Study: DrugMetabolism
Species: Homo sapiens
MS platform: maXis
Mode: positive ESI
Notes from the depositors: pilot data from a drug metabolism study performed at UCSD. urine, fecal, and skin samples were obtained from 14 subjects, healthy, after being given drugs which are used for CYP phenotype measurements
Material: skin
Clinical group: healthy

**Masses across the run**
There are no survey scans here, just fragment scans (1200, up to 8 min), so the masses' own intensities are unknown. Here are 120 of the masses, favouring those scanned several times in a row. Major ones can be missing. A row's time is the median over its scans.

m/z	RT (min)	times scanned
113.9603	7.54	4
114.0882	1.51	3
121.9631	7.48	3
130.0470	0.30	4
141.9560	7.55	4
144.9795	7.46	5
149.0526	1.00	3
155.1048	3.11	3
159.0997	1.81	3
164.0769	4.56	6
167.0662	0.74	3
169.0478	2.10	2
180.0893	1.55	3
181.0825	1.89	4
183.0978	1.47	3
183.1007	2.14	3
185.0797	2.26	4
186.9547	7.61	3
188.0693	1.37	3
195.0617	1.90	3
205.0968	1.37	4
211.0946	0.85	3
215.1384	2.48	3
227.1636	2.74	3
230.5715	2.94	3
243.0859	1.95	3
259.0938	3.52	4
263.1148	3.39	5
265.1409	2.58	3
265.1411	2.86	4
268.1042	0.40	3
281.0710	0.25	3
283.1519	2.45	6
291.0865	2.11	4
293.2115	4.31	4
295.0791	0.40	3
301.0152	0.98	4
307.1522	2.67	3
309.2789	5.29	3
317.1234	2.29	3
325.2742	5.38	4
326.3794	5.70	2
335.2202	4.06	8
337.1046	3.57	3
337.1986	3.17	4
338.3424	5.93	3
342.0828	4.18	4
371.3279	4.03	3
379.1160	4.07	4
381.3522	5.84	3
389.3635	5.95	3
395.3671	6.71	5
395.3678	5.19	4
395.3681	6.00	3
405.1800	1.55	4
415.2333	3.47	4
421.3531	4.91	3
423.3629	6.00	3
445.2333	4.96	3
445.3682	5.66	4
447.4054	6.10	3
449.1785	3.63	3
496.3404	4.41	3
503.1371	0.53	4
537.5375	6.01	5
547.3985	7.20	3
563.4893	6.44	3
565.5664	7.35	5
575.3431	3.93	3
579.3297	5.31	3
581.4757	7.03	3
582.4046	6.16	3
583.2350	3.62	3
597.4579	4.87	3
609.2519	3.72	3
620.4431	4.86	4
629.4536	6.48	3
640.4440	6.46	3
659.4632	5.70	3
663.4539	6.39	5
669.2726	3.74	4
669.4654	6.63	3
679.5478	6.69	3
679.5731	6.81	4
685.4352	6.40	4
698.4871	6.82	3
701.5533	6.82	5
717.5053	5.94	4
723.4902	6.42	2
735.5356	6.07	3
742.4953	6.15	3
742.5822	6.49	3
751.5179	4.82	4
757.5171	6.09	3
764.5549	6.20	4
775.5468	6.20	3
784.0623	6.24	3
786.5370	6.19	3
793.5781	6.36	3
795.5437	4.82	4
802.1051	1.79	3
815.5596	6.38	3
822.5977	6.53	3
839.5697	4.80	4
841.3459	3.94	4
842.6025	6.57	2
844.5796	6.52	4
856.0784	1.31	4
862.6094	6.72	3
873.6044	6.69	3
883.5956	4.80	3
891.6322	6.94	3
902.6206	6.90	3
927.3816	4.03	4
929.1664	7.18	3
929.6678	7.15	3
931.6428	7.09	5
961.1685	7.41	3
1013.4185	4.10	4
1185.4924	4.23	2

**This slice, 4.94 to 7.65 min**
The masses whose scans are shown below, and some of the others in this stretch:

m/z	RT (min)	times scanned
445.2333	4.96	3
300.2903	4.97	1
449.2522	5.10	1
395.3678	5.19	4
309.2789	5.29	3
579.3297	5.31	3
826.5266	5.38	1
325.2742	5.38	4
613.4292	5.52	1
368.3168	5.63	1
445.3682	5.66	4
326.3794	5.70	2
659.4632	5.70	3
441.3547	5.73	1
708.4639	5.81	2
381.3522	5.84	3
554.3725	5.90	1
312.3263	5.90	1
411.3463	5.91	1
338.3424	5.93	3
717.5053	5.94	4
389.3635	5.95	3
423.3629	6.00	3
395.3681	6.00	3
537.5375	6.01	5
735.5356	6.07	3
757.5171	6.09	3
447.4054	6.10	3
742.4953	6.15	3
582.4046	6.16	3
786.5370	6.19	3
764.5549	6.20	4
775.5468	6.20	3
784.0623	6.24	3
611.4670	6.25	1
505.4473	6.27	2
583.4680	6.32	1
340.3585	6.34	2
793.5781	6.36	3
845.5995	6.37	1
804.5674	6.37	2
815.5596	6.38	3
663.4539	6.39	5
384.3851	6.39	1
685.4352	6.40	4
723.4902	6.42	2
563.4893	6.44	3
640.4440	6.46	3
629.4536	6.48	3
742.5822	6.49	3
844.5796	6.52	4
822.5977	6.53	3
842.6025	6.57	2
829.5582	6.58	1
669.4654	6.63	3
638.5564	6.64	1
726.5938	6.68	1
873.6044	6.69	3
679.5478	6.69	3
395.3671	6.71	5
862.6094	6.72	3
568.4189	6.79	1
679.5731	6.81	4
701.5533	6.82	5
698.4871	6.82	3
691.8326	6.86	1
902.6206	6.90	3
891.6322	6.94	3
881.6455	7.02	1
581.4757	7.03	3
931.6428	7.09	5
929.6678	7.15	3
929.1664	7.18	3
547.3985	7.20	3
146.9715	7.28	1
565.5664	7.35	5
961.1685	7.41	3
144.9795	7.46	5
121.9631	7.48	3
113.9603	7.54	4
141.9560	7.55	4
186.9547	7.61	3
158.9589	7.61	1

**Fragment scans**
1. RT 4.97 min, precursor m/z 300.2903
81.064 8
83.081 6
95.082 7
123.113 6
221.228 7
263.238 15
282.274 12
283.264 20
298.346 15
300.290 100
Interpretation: Ion formula C18H38NO2+; adduct and structure open.

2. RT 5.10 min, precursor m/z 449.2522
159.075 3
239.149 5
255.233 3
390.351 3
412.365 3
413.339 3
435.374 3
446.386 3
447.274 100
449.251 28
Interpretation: Ion formula probably C20H42NaO7S+. A better scan would help confirm this. Much of the strong signal is not assigned to this ion.

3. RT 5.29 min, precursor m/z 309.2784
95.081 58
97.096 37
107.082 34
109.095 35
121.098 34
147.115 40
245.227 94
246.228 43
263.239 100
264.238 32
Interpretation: Ion formula C20H37O2+; adduct and structure open. Much of the strong signal is not assigned to this ion.

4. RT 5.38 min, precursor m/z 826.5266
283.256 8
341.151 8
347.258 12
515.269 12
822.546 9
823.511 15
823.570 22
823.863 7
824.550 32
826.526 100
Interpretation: Ion formula probably C46H78NNaO8P+. Another ion of the same compound would help confirm this.

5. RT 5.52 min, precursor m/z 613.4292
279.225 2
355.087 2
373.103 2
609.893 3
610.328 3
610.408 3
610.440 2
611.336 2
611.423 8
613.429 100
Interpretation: Formula: undetermined. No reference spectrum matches.

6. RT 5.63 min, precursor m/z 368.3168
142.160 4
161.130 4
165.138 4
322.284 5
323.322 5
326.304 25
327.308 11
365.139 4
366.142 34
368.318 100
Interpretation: Neutral losses: C2H2O to 326.304. Fragments with one fitting formula: 165.138 C10H17N2+, 142.160 C9H20N+. Formula: undetermined. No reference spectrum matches.

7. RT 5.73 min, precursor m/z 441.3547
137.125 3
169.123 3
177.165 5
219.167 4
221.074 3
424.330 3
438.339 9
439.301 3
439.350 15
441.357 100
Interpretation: Neutral losses: NH3 to 424.330. Formula: undetermined. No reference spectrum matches.

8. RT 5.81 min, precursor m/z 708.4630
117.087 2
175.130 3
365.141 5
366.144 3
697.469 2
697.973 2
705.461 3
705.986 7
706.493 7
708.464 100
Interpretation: Formula: undetermined. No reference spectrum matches.

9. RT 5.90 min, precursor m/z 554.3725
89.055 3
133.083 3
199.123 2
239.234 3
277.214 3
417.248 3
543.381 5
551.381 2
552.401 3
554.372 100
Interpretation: Ion formula probably C30H52NO8+. This spectrum alone may not be enough to confirm it.

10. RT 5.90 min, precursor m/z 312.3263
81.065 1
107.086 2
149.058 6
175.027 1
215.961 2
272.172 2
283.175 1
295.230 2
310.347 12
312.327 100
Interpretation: Fragments with one fitting formula: 107.086 C8H11+. Formula: undetermined. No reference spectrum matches.

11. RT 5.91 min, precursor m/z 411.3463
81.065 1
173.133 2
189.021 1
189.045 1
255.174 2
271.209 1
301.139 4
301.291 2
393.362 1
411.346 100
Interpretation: Ion formula probably C23H48NaO4+. Another ion of the same compound would help confirm this.

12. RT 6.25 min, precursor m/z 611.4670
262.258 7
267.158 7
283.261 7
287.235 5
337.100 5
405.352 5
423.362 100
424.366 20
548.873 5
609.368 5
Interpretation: Likely formula C39H62O5 ([M+H]+, ion C39H63O5+). A better scan would help confirm this. (p = 0.81).
Annotated peaks:
- m/z 267.158 C15H23O4+
- m/z 283.261 C18H35O2+
- m/z 287.235 C20H31O+
- m/z 423.362 C30H47O+

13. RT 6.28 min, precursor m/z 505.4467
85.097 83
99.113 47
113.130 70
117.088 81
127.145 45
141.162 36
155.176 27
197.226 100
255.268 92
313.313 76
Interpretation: Ion formula probably C29H61O6+. Much of the strong signal is not assigned to this ion.

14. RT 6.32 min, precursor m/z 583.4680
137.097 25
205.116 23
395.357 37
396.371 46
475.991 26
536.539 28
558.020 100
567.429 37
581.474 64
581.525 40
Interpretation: Ion formula probably C38H63O4+. A better scan would help confirm this. Much of the strong signal is not assigned to this ion.

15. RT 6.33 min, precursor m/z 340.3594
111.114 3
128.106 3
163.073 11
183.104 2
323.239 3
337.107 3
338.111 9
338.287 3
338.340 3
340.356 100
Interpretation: Ion formula probably C22H46NO+. A better scan would help confirm this.

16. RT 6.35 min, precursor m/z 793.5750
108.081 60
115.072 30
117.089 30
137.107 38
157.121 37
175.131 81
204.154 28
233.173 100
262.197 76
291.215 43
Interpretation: Ion formula probably C46H82O8P+. Another ion of the same compound would help confirm this. (p = 0.62).
Annotated peaks:
- m/z 117.089 C6H13O2+
- m/z 157.121 C9H17O2+
- m/z 175.131 C9H19O3+
- m/z 233.173 C12H25O4+
- m/z 291.215 C15H31O5+

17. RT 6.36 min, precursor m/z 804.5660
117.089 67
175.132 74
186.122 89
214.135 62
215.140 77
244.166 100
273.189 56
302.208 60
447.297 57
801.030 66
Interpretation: Ion formula probably C45H79N3O7P+. Another ion of the same compound would help confirm this. (p = 0.52).
Annotated peaks:
- m/z 175.132 C9H19O3+
- m/z 186.122 C8H16N3O2+

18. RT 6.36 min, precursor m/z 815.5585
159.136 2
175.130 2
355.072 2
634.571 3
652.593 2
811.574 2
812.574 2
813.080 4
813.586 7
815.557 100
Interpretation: Ion formula probably C46H81NaO8P+. Another ion of the same compound would help confirm this.

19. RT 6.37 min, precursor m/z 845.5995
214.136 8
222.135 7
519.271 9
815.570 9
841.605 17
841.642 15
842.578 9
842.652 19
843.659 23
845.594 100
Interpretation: Ion formula probably C44H86NaO13+. A better scan would help confirm this.

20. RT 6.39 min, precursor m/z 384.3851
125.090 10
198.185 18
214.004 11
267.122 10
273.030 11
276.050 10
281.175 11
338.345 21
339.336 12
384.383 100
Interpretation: Ion formula C24H50NO2+; adduct and structure open. A better scan would help confirm this.

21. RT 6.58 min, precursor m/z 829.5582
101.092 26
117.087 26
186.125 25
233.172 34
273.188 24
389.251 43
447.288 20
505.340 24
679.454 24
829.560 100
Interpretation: Formula: undetermined. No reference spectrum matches.

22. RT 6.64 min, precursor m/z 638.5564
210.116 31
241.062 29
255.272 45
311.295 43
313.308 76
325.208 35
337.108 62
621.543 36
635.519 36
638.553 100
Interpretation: Ion formula probably C35H76NO8+. Another ion of the same compound would help confirm this. Much of the strong signal is not assigned to this ion.

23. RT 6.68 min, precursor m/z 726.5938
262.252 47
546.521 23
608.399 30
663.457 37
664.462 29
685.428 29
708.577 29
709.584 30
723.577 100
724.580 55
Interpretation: Ion formula probably C42H80NO8+. A better scan would help confirm this. Much of the strong signal is not assigned to this ion.

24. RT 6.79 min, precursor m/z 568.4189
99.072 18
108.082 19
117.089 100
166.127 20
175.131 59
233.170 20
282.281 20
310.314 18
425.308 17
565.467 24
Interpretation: Formula: undetermined. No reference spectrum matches.

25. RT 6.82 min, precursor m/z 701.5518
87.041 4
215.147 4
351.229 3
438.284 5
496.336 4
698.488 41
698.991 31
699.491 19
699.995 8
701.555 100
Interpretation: Ion formula probably C38H78NaO9+. Another ion of the same compound would help confirm this.

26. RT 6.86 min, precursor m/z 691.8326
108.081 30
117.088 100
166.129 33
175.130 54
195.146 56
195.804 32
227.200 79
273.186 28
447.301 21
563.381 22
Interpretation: Fragments with one fitting formula: 108.081 C7H10N+. Formula: undetermined. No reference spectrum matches.

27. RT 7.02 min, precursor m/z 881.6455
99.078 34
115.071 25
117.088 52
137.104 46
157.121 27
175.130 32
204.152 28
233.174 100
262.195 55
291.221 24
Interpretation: Formula: undetermined. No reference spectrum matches.

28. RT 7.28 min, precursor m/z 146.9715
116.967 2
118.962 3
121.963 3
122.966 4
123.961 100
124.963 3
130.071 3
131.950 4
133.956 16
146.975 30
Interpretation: Reads as inorganic or metal-containing ion. (p = 0.80)

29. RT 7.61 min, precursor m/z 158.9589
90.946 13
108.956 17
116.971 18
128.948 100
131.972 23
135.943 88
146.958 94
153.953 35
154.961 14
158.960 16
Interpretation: Reads as inorganic or metal-containing ion. (p = 0.80)

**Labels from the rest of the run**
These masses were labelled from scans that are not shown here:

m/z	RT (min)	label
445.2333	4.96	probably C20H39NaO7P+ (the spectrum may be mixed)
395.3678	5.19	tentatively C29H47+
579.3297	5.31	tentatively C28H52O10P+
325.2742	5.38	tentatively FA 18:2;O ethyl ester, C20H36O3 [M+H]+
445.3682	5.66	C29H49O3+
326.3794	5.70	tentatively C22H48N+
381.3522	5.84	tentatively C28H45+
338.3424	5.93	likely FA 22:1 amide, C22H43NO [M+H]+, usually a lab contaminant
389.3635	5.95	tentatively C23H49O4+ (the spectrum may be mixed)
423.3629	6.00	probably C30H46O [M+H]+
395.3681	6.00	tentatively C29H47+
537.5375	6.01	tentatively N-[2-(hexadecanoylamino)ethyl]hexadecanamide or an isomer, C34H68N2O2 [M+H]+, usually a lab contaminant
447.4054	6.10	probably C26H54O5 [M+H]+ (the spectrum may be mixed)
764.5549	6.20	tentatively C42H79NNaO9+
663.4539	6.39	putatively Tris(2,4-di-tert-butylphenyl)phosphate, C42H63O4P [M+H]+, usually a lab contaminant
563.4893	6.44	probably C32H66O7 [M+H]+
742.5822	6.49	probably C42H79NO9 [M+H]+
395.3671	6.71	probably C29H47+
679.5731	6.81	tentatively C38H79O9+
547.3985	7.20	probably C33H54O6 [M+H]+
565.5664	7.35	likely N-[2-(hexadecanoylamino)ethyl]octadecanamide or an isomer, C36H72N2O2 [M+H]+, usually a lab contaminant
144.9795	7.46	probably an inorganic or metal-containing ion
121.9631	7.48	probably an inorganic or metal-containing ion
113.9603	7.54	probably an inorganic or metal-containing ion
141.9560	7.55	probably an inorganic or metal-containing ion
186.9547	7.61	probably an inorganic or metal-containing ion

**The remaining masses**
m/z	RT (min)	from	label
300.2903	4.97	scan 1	probably C18H38NO2+
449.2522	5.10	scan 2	tentatively C20H42NaO7S+ (the spectrum may be mixed)
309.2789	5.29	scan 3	probably C20H37O2+ (the spectrum may be mixed)
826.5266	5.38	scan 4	tentatively C46H78NNaO8P+, in a PEG-type series, so probably a contaminant
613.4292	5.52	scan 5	unknown
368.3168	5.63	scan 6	unknown
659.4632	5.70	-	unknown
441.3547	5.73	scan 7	unknown
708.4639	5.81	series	probably a PEG-type polymer or detergent, in a series 44.026 Da apart in neutral mass
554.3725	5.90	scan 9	tentatively C30H52NO8+, in a PEG-type series, so probably a contaminant
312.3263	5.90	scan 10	unknown
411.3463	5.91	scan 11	tentatively C23H48NaO4+
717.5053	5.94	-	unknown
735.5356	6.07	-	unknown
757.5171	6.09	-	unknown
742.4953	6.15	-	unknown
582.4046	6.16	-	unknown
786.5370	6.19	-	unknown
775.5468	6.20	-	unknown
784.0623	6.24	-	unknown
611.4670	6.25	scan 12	probably C39H62O5 [M+H]+
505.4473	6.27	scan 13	tentatively C29H61O6+ (the spectrum may be mixed)
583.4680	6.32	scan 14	tentatively C38H63O4+ (the spectrum may be mixed)
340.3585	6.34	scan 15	tentatively C22H46NO+
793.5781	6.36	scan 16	tentatively C46H82O8P+
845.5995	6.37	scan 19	tentatively C44H86NaO13+
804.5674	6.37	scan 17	tentatively C45H79N3O7P+
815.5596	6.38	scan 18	tentatively C46H81NaO8P+
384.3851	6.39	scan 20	probably C24H50NO2+
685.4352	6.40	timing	probably [M+Na]+ of the molecule that gives 663.4539 (putatively Tris(2,4-di-tert-butylphenyl)phosphate), usually a lab contaminant
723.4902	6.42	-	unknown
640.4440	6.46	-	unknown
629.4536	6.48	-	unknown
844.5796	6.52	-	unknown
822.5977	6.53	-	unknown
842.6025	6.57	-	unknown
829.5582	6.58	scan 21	unknown
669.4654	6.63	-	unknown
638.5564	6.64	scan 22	tentatively C35H76NO8+ (the spectrum may be mixed)
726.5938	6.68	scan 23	tentatively C42H80NO8+ (the spectrum may be mixed)
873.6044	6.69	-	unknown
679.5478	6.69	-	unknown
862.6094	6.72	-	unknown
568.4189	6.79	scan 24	unknown
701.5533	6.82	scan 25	tentatively C38H78NaO9+
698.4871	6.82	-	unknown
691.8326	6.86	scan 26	unknown
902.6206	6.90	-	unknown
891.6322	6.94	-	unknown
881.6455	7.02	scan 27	unknown
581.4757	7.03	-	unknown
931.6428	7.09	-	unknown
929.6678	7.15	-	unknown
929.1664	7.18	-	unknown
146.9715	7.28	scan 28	probably an inorganic or metal-containing ion
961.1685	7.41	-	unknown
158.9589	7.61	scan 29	probably an inorganic or metal-containing ion

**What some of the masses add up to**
- At 6.39 min, 2 masses probably come from one molecule, putatively Tris(2,4-di-tert-butylphenyl)phosphate (C42H63O4P), usually a lab contaminant: 663.4539 [M+H]+ and 685.4352 [M+Na]+.